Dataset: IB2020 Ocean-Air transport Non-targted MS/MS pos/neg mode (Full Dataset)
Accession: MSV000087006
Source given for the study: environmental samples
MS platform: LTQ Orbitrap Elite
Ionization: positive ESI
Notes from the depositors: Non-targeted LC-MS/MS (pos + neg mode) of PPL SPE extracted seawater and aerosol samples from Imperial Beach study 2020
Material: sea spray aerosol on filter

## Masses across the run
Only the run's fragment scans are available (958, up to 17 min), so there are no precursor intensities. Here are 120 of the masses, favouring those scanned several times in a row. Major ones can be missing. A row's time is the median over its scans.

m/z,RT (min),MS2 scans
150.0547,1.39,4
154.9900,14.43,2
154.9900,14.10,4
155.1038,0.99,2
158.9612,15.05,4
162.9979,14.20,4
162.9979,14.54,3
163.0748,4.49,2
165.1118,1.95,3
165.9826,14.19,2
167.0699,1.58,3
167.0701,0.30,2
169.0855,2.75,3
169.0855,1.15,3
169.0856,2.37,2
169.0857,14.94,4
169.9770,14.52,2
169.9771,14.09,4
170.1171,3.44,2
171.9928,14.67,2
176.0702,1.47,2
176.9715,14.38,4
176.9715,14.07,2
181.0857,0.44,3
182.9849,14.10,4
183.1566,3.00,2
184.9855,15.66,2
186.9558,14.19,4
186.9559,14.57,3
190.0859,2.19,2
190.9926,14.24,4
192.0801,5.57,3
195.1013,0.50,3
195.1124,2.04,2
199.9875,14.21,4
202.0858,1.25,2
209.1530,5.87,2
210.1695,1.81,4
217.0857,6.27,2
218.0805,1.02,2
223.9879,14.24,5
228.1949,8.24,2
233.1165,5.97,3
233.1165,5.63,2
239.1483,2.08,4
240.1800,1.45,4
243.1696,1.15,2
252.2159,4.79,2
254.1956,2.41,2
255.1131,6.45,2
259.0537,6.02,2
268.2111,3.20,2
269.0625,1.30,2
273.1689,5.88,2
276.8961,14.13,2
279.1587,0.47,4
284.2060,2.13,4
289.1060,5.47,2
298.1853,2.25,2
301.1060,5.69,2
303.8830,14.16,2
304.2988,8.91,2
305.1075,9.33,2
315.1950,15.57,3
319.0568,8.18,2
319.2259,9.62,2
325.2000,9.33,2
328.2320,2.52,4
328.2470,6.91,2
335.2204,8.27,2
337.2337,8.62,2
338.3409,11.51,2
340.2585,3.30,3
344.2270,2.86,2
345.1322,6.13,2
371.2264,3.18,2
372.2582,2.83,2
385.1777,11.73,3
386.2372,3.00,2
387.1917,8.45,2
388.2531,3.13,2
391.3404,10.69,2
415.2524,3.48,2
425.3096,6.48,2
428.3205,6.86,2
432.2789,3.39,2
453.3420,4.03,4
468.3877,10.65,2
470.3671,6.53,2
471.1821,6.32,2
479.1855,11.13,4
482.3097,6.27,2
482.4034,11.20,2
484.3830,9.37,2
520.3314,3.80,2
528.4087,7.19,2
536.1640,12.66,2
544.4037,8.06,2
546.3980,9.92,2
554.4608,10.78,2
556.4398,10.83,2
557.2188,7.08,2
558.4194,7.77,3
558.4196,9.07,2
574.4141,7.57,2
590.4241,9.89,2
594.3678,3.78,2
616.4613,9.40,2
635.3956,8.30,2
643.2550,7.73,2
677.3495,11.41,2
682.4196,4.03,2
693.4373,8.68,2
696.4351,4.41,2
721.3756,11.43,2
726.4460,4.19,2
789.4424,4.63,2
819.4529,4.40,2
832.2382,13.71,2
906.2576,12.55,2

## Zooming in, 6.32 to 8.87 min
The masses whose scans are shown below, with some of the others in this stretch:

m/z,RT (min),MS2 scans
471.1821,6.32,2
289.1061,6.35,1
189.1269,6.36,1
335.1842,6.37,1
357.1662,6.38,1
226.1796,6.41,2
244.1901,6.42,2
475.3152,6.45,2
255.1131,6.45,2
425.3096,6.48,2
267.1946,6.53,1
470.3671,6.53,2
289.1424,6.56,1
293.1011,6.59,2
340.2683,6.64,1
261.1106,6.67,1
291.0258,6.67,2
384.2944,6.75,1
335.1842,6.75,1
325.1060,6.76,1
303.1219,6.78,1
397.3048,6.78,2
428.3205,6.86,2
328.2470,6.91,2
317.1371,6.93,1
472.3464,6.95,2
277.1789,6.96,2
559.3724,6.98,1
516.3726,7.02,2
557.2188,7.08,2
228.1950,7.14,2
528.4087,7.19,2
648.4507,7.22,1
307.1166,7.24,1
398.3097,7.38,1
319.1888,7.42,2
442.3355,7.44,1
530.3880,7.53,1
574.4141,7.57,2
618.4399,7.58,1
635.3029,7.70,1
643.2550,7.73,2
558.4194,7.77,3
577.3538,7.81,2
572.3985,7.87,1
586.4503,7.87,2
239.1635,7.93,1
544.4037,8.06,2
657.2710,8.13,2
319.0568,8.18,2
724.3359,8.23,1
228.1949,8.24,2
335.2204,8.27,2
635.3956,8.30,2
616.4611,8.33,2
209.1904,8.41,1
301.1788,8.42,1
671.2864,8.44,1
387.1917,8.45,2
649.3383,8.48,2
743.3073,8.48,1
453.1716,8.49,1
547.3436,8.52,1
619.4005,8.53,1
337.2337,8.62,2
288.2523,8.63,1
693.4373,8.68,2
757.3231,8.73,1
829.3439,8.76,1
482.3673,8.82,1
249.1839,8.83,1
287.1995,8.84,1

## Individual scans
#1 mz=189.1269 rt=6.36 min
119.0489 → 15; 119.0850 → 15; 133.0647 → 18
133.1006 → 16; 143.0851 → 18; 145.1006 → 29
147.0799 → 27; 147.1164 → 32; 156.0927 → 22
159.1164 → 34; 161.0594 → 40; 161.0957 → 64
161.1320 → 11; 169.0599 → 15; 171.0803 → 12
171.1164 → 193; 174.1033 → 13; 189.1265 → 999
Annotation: Ion formula C13H17O+; adduct and structure open. Confidence 1.00.
Peak assignments: 189.1265 C13H17O+ precursor | 171.1164 C13H15+ (H2O lost) | 161.1320 C12H17+ (CO lost) | 161.0957 C11H13O+ (C2H4 lost) | 159.1164 C12H15+ (CH2O lost) | 156.0927 C12H12+• | 147.1164 C11H15+ (C2H2O lost) | 147.0799 C10H11O+ (C3H6 lost) | 145.1006 C11H13+ (C2H4O lost) | 143.0851 C11H11+ (C2H6O lost) | 133.1006 C10H13+ (C3H4O lost) | 133.0647 C9H9O+ (C4H8 lost) | 119.0850 C9H11+ (C4H6O lost) | 119.0489 C8H7O+ (C5H10 lost)

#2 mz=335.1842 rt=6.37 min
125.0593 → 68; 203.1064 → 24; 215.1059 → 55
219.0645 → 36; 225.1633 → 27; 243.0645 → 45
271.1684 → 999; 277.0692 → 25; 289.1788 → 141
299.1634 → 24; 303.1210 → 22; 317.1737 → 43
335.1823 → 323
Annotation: Ion formula probably C19H27O5+. Confidence 0.74.
Peak assignments: 335.1823 C19H27O5+ precursor | 317.1737 C19H25O4+ (H2O lost) | 289.1788 C18H25O3+ (CH2O2 lost) | 271.1684 C18H23O2+ (CH2O2 + H2O lost) | 215.1059 C14H15O2+ (C5H12O3 lost) | 125.0593 C7H9O2+

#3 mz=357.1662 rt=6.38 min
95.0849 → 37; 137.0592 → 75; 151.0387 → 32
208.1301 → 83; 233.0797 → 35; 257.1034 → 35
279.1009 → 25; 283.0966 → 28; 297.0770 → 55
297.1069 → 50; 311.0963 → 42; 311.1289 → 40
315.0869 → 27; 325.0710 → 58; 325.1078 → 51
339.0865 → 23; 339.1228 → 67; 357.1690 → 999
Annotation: By mass alone: 95.0849 C7H11+. No formula scored well. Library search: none.

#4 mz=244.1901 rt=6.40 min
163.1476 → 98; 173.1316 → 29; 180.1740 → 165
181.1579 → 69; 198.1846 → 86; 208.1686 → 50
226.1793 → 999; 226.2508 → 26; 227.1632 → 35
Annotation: Likely formula C13H25NO3 ([M+H]+, ion C13H26NO3+). Confidence 0.96. Class: Fatty Acyls.
Peak assignments: 226.1793 C13H24NO2+ (H2O lost) | 208.1686 C13H22NO+ (2 H2O lost) | 198.1846 C12H24NO+ (CH2O2 lost) | 181.1579 C12H21O+ (CH5NO2 lost) | 180.1740 C12H22N+ (CH2O2 + H2O lost) | 163.1476 C12H19+
Possible structures for C13H25NO3 [M+H]+ (probability): 13-amino-13-oxotridecanoic acid, NC(=O)CCCCCCCCCCCC(=O)O (in silico) 0.21 | not listed 0.79

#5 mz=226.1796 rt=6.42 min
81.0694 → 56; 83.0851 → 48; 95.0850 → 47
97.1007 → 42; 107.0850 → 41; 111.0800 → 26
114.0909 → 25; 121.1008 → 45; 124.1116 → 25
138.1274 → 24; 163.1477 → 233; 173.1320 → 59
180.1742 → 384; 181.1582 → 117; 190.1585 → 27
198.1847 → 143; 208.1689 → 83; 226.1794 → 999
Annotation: Elutes with scan 4, and together they fit one molecule, C13H25NO3, as [M+H]+ there and [M+H-H2O]+ here. So this ion is probably C13H24NO2+.
Peak assignments: 226.1794 C13H24NO2+ precursor | 208.1689 C13H22NO+ (H2O lost) | 198.1847 C12H24NO+ (CO lost) | 190.1585 C13H20N+ (2 H2O lost) | 181.1582 C12H21O+ (CH3NO lost) | 180.1742 C12H22N+ (CH2O2 lost) | 173.1320 C13H17+ (2 H2O + NH3 lost) | 163.1477 C12H19+ (CH5NO2 lost) | 138.1274 C9H16N+ (C4H8O2 lost) | 124.1116 C8H14N+ (C5H10O2 lost) | 121.1008 C9H13+ (C4H11NO2 lost) | 114.0909 C6H12NO+ (C7H12O lost) | 111.0800 C7H11O+ (C6H13NO lost) | 107.0850 C8H11+ (C5H13NO2 lost) | 97.1007 C7H13+ (C6H11NO2 lost) | 95.0850 C7H11+ (C6H13NO2 lost) | 83.0851 C6H11+ (C7H13NO2 lost) | 81.0694 C6H9+ (C7H15NO2 lost)

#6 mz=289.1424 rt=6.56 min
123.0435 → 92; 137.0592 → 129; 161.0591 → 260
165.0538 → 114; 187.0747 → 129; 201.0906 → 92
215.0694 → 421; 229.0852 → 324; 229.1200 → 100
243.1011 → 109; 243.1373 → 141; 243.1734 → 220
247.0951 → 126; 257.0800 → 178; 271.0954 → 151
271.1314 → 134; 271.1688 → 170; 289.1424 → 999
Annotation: Ion formula C17H21O4+; adduct and structure open. Confidence 0.98.
Peak assignments: 289.1424 C17H21O4+ precursor | 271.1314 C17H19O3+ (H2O lost) | 247.0951 C14H15O4+ (C3H6 lost) | 243.1373 C16H19O2+ (CH2O2 lost) | 243.1011 C15H15O3+ (C2H6O lost) | 229.0852 C14H13O3+ (C3H8O lost) | 215.0694 C13H11O3+ (C4H10O lost) | 201.0906 C13H13O2+ (C4H8O2 lost) | 187.0747 C12H11O2+ (C5H10O2 lost) | 165.0538 C9H9O3+ (C8H12O lost) | 161.0591 C10H9O2+ (C7H12O2 lost) | 137.0592 C8H9O2+ (C9H12O2 lost) | 123.0435 C7H7O2+ (C10H14O2 lost)

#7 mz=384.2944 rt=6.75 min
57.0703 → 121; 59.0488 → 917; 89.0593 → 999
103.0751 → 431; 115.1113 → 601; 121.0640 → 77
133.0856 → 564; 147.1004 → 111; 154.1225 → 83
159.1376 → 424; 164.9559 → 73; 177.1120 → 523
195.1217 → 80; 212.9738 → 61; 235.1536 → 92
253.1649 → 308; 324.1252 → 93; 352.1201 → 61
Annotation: Likely formula C18H38O7 ([M+NH4]+, ion C18H42NO7+). Confidence 0.90. Class: Organooxygen compounds.
Peak assignments: 195.1217 C8H19O5+ (C10H23NO2 lost) | 177.1120 C8H17O4+ | 159.1376 C9H19O2+ | 154.1225 C9H16NO+ | 147.1004 C7H15O3+ | 133.0856 C6H13O3+ | 121.0640 C8H9O+ | 115.1113 C7H15O+ | 103.0751 C5H11O2+ | 89.0593 C4H9O2+ | 59.0488 C3H7O+ | 57.0703 C4H9+

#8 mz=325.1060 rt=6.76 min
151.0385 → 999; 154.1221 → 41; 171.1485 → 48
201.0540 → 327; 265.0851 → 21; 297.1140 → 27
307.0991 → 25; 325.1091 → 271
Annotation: Ion formula C19H17O5+; adduct and structure open. Confidence 1.00.
Peak assignments: 325.1091 C19H17O5+ precursor | 201.0540 C12H9O3+ (C7H8O2 lost) | 151.0385 C8H7O3+ (C11H10O2 lost)

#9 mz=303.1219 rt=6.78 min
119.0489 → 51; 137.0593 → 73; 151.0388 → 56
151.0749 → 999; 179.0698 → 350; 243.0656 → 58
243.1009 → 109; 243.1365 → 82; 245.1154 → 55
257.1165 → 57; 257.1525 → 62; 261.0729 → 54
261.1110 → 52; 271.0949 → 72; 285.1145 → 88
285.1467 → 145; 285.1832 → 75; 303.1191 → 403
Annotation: Likely formula C17H18O5 ([M+H]+, ion C17H19O5+). Confidence 0.91.
Peak assignments: 303.1191 C17H19O5+ precursor | 271.0949 C16H15O4+ (CH4O lost) | 261.1110 C15H17O4+ (C2H2O lost) | 257.1165 C16H17O3+ (CH2O2 lost) | 245.1154 C15H17O3+ (C2H2O2 lost) | 243.1009 C15H15O3+ (C2H4O2 lost) | 179.0698 C10H11O3+ (C7H8O2 lost) | 151.0749 C9H11O2+ (C8H8O3 lost) | 151.0388 C8H7O3+ (C9H12O2 lost) | 137.0593 C8H9O2+ (C9H10O3 lost) | 119.0489 C8H7O+ (C9H12O4 lost)
Possible structures for C17H18O5 [M+H]+ (probability): 1,2-bis(4-hydroxy-3-methoxyphenyl)propan-1-one, COc1cc(C(=O)C(C)c2ccc(O)c(OC)c2)ccc1O 0.16 | not listed 0.84

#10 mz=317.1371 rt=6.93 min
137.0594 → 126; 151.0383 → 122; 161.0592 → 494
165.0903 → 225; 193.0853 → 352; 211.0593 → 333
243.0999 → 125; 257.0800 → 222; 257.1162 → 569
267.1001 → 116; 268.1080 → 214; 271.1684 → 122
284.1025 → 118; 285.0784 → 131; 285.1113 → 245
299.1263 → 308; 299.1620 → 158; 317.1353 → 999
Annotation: Ion formula C18H21O5+; adduct and structure open. Confidence 0.99.
Peak assignments: 317.1353 C18H21O5+ precursor | 299.1263 C18H19O4+ (H2O lost) | 285.1113 C17H17O4+ (CH4O lost) | 284.1025 C17H16O4+• | 268.1080 C17H16O3+• | 267.1001 C17H15O3+ | 257.1162 C16H17O3+ (C2H4O2 lost) | 257.0800 C15H13O4+ (C3H8O lost) | 243.0999 C15H15O3+ (C3H6O2 lost) | 211.0593 C10H11O5+ (C8H10 lost) | 193.0853 C11H13O3+ (C7H8O2 lost) | 165.0903 C10H13O2+ (C8H8O3 lost) | 161.0592 C10H9O2+ (C8H12O3 lost) | 151.0383 C8H7O3+ (C10H14O2 lost) | 137.0594 C8H9O2+ (C10H12O3 lost)

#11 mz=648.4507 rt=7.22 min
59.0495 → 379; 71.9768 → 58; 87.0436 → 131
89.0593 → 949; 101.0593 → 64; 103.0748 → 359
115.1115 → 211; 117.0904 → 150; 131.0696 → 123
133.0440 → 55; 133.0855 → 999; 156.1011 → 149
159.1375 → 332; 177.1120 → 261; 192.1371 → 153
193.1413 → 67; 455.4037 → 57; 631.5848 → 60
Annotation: Likely formula C30H62O13 ([M+NH4]+, ion C30H66NO13+). Confidence 0.95. Class: Organooxygen compounds.
Peak assignments: 192.1371 C12H18NO+ | 177.1120 C8H17O4+ | 159.1375 C9H19O2+ | 156.1011 C8H14NO2+ | 133.0855 C6H13O3+ | 131.0696 C6H11O3+ | 117.0904 C6H13O2+ | 115.1115 C7H15O+ | 103.0748 C5H11O2+ | 101.0593 C5H9O2+ | 89.0593 C4H9O2+ | 87.0436 C4H7O2+ | 59.0495 C3H7O+

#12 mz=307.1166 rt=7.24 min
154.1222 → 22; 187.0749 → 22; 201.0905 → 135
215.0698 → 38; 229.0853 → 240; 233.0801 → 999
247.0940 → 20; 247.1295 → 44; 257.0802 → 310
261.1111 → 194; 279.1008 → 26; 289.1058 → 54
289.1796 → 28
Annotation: Likely formula C16H18O6 ([M+H]+, ion C16H19O6+). Confidence 0.79.
Peak assignments: 289.1058 C16H17O5+ (H2O lost) | 261.1111 C15H17O4+ (CH2O2 lost) | 257.0802 C15H13O4+ | 233.0801 C13H13O4+ (C3H6O2 lost) | 229.0853 C14H13O3+ (C2H6O3 lost) | 201.0905 C13H13O2+ (C3H6O4 lost)

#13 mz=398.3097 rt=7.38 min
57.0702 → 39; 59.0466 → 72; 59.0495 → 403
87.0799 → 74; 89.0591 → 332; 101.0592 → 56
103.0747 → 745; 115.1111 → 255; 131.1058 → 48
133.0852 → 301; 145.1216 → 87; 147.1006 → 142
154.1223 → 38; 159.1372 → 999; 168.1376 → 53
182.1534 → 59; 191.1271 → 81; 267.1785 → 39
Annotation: Likely formula C19H40O7 ([M+NH4]+, ion C19H44NO7+). Confidence 0.94.
Peak assignments: 191.1271 C9H19O4+ | 182.1534 C11H20NO+ | 168.1376 C10H18NO+ | 159.1372 C9H19O2+ | 147.1006 C7H15O3+ | 145.1216 C8H17O2+ | 133.0852 C6H13O3+ | 131.1058 C7H15O2+ | 115.1111 C7H15O+ | 103.0747 C5H11O2+ | 101.0592 C5H9O2+ | 89.0591 C4H9O2+ | 87.0799 C5H11O+ | 59.0495 C3H7O+

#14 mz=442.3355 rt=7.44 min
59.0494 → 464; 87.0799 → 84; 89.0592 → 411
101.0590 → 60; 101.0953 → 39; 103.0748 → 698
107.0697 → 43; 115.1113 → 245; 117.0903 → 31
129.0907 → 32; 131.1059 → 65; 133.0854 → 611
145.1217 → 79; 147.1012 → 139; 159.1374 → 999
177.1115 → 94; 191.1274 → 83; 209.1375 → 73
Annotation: Likely formula C21H44O8 ([M+NH4]+, ion C21H48NO8+). Confidence 0.94. Class: Organooxygen compounds.
Peak assignments: 209.1375 C9H21O5+ | 191.1274 C9H19O4+ | 177.1115 C8H17O4+ | 159.1374 C9H19O2+ | 147.1012 C7H15O3+ | 145.1217 C8H17O2+ | 133.0854 C6H13O3+ | 131.1059 C7H15O2+ | 115.1113 C7H15O+ | 107.0697 C4H11O3+ | 103.0748 C5H11O2+ | 101.0590 C5H9O2+ | 89.0592 C4H9O2+ | 87.0799 C5H11O+ | 59.0494 C3H7O+

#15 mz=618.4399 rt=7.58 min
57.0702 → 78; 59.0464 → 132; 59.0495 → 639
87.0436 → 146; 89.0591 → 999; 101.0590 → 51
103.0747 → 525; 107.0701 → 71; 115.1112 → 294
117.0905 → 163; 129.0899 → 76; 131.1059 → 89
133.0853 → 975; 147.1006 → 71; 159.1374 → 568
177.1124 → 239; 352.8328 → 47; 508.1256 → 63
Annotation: Likely formula C29H60O12 ([M+NH4]+, ion C29H64NO12+). Confidence 0.93. Class: Organooxygen compounds.
Peak assignments: 177.1124 C8H17O4+ | 159.1374 C9H19O2+ | 147.1006 C7H15O3+ | 133.0853 C6H13O3+ | 131.1059 C7H15O2+ | 129.0899 C7H13O2+ | 117.0905 C6H13O2+ | 115.1112 C7H15O+ | 107.0701 C4H11O3+ | 103.0747 C5H11O2+ | 101.0590 C5H9O2+ | 89.0591 C4H9O2+ | 87.0436 C4H7O2+ | 59.0495 C3H7O+ | 57.0702 C4H9+

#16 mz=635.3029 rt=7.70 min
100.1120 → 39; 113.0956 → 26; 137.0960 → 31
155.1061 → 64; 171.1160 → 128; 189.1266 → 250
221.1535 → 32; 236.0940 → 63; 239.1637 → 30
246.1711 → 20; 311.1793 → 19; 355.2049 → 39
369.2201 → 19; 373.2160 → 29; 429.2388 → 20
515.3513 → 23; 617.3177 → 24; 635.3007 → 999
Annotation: By mass alone: 171.1160 C13H15+, 155.1061 C9H15O2+, 137.0960 C9H13O+, 113.0956 C7H13O+, 100.1120 C6H14N+. No formula scored well. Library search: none.

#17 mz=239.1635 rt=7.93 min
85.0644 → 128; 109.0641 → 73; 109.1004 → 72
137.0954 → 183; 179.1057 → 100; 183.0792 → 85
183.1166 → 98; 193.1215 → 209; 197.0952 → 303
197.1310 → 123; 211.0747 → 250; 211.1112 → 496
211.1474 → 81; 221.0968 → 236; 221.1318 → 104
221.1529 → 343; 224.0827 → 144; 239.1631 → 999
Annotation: Ion formula C14H23O3+; adduct and structure open. This scan alone may not settle the call.

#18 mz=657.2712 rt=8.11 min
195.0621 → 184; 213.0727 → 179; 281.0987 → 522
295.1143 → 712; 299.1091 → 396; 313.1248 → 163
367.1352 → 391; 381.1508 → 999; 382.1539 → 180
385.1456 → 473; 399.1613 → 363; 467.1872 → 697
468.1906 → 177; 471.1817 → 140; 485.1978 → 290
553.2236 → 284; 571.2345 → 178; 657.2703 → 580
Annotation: Likely formula C29H46O15 ([M+Na]+, ion C29H46NaO15+). Confidence 0.96. Class: Carboxylic acids and derivatives.
Peak assignments: 657.2703 C29H46NaO15+ precursor | 553.2236 C25H38NaO12+ (C4H8O3 lost) | 485.1978 C21H34NaO11+ (C8H12O4 lost) | 471.1817 C20H32NaO11+ (C9H14O4 lost) | 467.1872 C21H32NaO10+ (C8H14O5 lost) | 399.1613 C17H28NaO9+ | 385.1456 C16H26NaO9+ | 381.1508 C17H26NaO8+ | 367.1352 C16H24NaO8+ | 313.1248 C13H22NaO7+ | 299.1091 C12H20NaO7+ | 295.1143 C13H20NaO6+ | 281.0987 C12H18NaO6+ | 213.0727 C8H14NaO5+ | 195.0621 C8H12NaO4+
Possible structures for C29H46O15 [M+Na]+ (probability): COC(=O)CC(C)OC(=O)CC(C)OC(=O)CC(C)OC(=O)CC(C)OC(=O)CC(C)OC(=O)CC(C)OC(=O)CC(C)O (in silico) 0.18 | not listed 0.82

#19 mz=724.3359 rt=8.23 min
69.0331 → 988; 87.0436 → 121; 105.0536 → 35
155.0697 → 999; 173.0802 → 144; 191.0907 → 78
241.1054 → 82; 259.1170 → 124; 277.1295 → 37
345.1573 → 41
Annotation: Likely formula C32H50O17 ([M+NH4]+, ion C32H54NO17+). Confidence 0.95. Class: Carboxylic acids and derivatives.
Peak assignments: 259.1170 C12H19O6+ | 241.1054 C12H17O5+ | 191.0907 C8H15O5+ | 173.0802 C8H13O4+ | 155.0697 C8H11O3+ | 87.0436 C4H7O2+ | 69.0331 C4H5O+
Possible structures for C32H50O17 [M+NH4]+ (probability): CC(O)CC(=O)OC(C)CC(=O)OC(C)CC(=O)OC(C)CC(=O)OC(C)CC(=O)OC(C)CC(=O)OC(C)CC(=O)OC(C)CC(=O)O (in silico) 0.23 | not listed 0.77

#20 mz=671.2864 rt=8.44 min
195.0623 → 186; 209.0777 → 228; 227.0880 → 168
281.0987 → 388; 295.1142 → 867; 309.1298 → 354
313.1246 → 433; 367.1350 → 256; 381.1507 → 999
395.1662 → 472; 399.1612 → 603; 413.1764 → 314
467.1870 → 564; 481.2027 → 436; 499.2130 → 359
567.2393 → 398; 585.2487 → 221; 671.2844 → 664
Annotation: Likely formula C30H48O15 ([M+Na]+, ion C30H48NaO15+). Confidence 0.96. Class: Carboxylic acids and derivatives.
Peak assignments: 671.2844 C30H48NaO15+ precursor | 585.2487 C26H42NaO13+ (C4H6O2 lost) | 499.2130 C22H36NaO11+ (C8H12O4 lost) | 481.2027 C22H34NaO10+ (C8H14O5 lost) | 467.1870 C21H32NaO10+ | 413.1764 C18H30NaO9+ | 399.1612 C17H28NaO9+ | 395.1662 C18H28NaO8+ | 381.1507 C17H26NaO8+ | 367.1350 C16H24NaO8+ | 313.1246 C13H22NaO7+ | 309.1298 C14H22NaO6+ | 295.1142 C13H20NaO6+ | 281.0987 C12H18NaO6+ | 227.0880 C9H16NaO5+ | 209.0777 C9H14NaO4+ | 195.0623 C8H12NaO4+

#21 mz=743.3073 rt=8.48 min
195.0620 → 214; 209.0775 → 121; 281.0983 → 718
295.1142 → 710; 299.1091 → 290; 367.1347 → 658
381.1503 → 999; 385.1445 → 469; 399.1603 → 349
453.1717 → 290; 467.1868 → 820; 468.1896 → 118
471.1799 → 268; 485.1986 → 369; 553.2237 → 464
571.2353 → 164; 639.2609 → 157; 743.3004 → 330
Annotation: Likely formula C33H52O17 ([M+Na]+, ion C33H52NaO17+). Confidence 0.98. Class: Carboxylic acids and derivatives.
Peak assignments: 743.3004 C33H52NaO17+ precursor | 467.1868 C21H32NaO10+ | 453.1717 C20H30NaO10+ | 399.1603 C17H28NaO9+ | 385.1445 C16H26NaO9+ | 381.1503 C17H26NaO8+ | 367.1347 C16H24NaO8+ | 299.1091 C12H20NaO7+ | 295.1142 C13H20NaO6+ | 281.0983 C12H18NaO6+ | 209.0775 C9H14NaO4+ | 195.0620 C8H12NaO4+
Possible structures for C33H52O17 [M+Na]+ (probability): COC(=O)CC(C)OC(=O)CC(C)OC(=O)CC(C)OC(=O)CC(C)OC(=O)CC(C)OC(=O)CC(C)OC(=O)CC(C)OC(=O)CC(C)O (in silico) 0.16 | not listed 0.84

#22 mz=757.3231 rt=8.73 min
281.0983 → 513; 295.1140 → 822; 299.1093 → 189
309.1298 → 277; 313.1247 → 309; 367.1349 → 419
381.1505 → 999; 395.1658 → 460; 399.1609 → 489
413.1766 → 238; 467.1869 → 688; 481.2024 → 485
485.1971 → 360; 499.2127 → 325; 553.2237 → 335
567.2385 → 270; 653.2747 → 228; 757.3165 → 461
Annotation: Likely formula C34H54O17 ([M+Na]+, ion C34H54NaO17+). Confidence 0.90. Class: Carboxylic acids and derivatives.
Peak assignments: 757.3165 C34H54NaO17+ precursor | 653.2747 C30H46NaO14+ (C4H8O3 lost) | 567.2385 C26H40NaO12+ (C8H14O5 lost) | 499.2127 C22H36NaO11+ | 485.1971 C21H34NaO11+ | 481.2024 C22H34NaO10+ | 467.1869 C21H32NaO10+ | 413.1766 C18H30NaO9+ | 399.1609 C17H28NaO9+ | 395.1658 C18H28NaO8+ | 381.1505 C17H26NaO8+ | 367.1349 C16H24NaO8+ | 313.1247 C13H22NaO7+ | 309.1298 C14H22NaO6+ | 299.1093 C12H20NaO7+ | 295.1140 C13H20NaO6+ | 281.0983 C12H18NaO6+

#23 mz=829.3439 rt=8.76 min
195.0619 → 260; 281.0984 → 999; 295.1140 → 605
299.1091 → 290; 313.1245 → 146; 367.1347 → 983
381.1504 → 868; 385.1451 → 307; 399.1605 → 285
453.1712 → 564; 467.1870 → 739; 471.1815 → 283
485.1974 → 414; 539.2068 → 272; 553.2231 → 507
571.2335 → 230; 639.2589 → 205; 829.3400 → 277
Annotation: Ion formula probably C37H58NaO19+. Confidence 0.59.
Peak assignments: 829.3400 C37H58NaO19+ precursor | 639.2589 C29H44NaO14+ (C8H14O5 lost) | 571.2335 C25H40NaO13+ | 553.2231 C25H38NaO12+ | 539.2068 C24H36NaO12+ | 485.1974 C21H34NaO11+ | 471.1815 C20H32NaO11+ | 467.1870 C21H32NaO10+ | 453.1712 C20H30NaO10+ | 399.1605 C17H28NaO9+ | 385.1451 C16H26NaO9+ | 381.1504 C17H26NaO8+ | 367.1347 C16H24NaO8+ | 313.1245 C13H22NaO7+ | 299.1091 C12H20NaO7+ | 295.1140 C13H20NaO6+ | 281.0984 C12H18NaO6+ | 195.0619 C8H12NaO4+

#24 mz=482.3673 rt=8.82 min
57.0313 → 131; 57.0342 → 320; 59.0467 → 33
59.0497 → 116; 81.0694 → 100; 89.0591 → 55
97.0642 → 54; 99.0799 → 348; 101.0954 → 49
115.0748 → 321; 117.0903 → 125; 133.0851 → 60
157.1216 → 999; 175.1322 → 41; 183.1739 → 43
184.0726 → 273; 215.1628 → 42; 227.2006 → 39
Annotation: Likely formula C24H48O8 ([M+NH4]+, ion C24H52NO8+). Confidence 0.93. Class: Organooxygen compounds.
Peak assignments: 215.1628 C12H23O3+ | 183.1739 C12H23O+ | 175.1322 C9H19O3+ | 157.1216 C9H17O2+ | 133.0851 C6H13O3+ | 117.0903 C6H13O2+ | 115.0748 C6H11O2+ | 101.0954 C6H13O+ | 99.0799 C6H11O+ | 97.0642 C6H9O+ | 89.0591 C4H9O2+ | 81.0694 C6H9+ | 59.0497 C3H7O+ | 57.0342 C3H5O+
Possible structures for C24H48O8 [M+NH4]+ (probability): C=CCOCC(C)OCC(C)OCC(C)OCC(C)OCC(C)OCC(C)OCC(C)O (in silico) 0.15 | C=CCOC(C)COC(C)COC(C)COC(C)COC(C)COC(C)COC(C)CO (in silico) 0.06 | not listed 0.79

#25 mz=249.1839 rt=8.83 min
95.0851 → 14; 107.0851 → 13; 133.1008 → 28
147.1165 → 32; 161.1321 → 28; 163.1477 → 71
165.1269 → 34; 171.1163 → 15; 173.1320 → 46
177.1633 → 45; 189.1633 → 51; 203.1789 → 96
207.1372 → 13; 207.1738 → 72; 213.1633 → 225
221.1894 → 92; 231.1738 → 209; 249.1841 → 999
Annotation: Likely formula C16H24O2 ([M+H]+, ion C16H25O2+). Confidence 0.76.
Peak assignments: 249.1841 C16H25O2+ precursor | 231.1738 C16H23O+ (H2O lost) | 221.1894 C15H25O+ (CO lost) | 213.1633 C16H21+ (2 H2O lost) | 207.1738 C14H23O+ (C2H2O lost) | 207.1372 C13H19O2+ (C3H6 lost) | 203.1789 C15H23+ (CH2O2 lost) | 189.1633 C14H21+ (C2H4O2 lost) | 177.1633 C13H21+ (C3H4O2 lost) | 173.1320 C13H17+ (C3H8O2 lost) | 171.1163 C13H15+ | 165.1269 C11H17O+ (C5H8O lost) | 163.1477 C12H19+ (C4H6O2 lost) | 161.1321 C12H17+ (C4H8O2 lost) | 147.1165 C11H15+ (C5H10O2 lost) | 133.1008 C10H13+ (C6H12O2 lost) | 107.0851 C8H11+ (C8H14O2 lost) | 95.0851 C7H11+ (C9H14O2 lost)

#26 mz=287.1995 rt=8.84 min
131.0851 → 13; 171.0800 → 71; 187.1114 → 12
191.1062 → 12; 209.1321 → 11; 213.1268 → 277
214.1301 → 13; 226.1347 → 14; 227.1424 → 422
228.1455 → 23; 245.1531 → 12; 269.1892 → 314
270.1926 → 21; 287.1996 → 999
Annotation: Ion formula C19H27O2+; adduct and structure open. Confidence 1.00. Class: Prenol lipids.
Peak assignments: 287.1996 C19H27O2+ precursor | 269.1892 C19H25O+ (H2O lost) | 227.1424 C16H19O+ (C3H8O lost) | 213.1268 C15H17O+ (C4H10O lost) | 171.0800 C12H11O+ (C7H16O lost)

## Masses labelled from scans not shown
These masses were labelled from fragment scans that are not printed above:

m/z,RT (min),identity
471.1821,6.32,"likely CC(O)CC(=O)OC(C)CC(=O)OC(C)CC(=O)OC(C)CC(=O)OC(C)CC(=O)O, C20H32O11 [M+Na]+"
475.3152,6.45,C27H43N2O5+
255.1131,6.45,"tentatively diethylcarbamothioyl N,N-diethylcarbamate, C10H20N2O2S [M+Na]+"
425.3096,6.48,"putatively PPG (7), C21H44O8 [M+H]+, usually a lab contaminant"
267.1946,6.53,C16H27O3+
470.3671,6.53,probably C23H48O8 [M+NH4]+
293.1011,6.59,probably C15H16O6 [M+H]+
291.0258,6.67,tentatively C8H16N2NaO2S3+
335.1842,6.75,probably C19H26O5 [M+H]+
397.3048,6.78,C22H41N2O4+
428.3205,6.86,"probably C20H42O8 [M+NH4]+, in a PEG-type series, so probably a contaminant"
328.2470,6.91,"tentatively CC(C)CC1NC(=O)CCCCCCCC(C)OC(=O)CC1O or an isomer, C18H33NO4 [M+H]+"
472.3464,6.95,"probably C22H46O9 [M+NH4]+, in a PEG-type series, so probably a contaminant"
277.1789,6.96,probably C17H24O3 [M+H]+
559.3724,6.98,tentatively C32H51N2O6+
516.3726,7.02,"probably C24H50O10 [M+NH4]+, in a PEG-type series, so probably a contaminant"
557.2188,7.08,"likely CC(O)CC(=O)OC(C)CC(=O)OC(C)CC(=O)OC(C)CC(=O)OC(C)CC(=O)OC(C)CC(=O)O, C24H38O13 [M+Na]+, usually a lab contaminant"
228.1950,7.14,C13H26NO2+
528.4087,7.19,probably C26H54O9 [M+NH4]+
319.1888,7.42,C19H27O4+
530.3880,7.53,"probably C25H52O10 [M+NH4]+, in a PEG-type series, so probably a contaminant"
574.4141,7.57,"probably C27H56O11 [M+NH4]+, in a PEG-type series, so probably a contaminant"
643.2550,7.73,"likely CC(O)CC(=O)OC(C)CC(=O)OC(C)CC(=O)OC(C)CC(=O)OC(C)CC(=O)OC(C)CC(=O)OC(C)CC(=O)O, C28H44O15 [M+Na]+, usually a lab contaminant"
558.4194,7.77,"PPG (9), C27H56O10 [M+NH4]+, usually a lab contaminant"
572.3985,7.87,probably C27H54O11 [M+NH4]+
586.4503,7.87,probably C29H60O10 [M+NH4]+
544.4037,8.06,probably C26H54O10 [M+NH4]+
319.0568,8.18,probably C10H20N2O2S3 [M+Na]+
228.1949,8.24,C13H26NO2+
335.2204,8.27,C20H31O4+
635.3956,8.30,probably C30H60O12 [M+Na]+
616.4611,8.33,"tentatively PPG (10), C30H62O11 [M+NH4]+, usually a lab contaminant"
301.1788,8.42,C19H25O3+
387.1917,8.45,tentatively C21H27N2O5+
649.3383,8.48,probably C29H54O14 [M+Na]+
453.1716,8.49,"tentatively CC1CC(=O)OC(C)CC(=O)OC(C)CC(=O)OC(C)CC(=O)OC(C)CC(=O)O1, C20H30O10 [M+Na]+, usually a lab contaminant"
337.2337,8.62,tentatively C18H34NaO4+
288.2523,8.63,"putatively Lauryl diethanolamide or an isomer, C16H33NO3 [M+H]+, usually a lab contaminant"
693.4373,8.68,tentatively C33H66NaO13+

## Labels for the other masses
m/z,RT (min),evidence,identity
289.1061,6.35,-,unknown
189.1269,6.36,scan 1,C13H17O+
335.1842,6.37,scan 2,tentatively C19H27O5+
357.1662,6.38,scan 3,unknown
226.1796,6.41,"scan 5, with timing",probably [M+H-H2O]+ of the molecule that gives 244.1901 (C13H25NO3)
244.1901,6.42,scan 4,probably C13H25NO3 [M+H]+
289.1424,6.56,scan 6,C17H21O4+
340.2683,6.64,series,"probably an ethoxylated polymer, in a series with steps of C2H4O"
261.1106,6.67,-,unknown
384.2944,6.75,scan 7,"probably C18H38O7 [M+NH4]+, in a PEG-type series, so probably a contaminant"
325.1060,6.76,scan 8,C19H17O5+
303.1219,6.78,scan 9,probably C17H18O5 [M+H]+
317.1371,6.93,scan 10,C18H21O5+
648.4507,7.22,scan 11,probably C30H62O13 [M+NH4]+
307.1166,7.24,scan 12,probably C16H18O6 [M+H]+
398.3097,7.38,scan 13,"probably C19H40O7 [M+NH4]+, in a PEG-type series, so probably a contaminant"
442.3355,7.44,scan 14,"probably C21H44O8 [M+NH4]+, in a PEG-type series, so probably a contaminant"
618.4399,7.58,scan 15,"probably C29H60O12 [M+NH4]+, in a PEG-type series, so probably a contaminant"
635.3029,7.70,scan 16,unknown
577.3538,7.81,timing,probably [M+Na]+ of the molecule that gives 572.3985 (C27H54O11)
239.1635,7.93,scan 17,probably C14H23O3+
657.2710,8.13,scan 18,probably C29H46O15 [M+Na]+
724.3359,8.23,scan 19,probably C32H50O17 [M+NH4]+
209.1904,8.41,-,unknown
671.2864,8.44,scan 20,probably C30H48O15 [M+Na]+
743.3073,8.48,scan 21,probably C33H52O17 [M+Na]+
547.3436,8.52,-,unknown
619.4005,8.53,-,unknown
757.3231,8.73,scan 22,probably C34H54O17 [M+Na]+
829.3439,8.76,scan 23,tentatively C37H58NaO19+
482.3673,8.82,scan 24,probably C24H48O8 [M+NH4]+
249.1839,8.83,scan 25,probably C16H24O2 [M+H]+
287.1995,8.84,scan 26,C19H27O2+

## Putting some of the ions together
- At 6.42 min, 2 masses probably come from one molecule, C13H25NO3: 244.1901 [M+H]+ and 226.1796 [M+H-H2O]+.
- At 7.87 min, 2 masses probably come from one molecule, C27H54O11: 572.3985 [M+NH4]+ and 577.3538 [M+Na]+.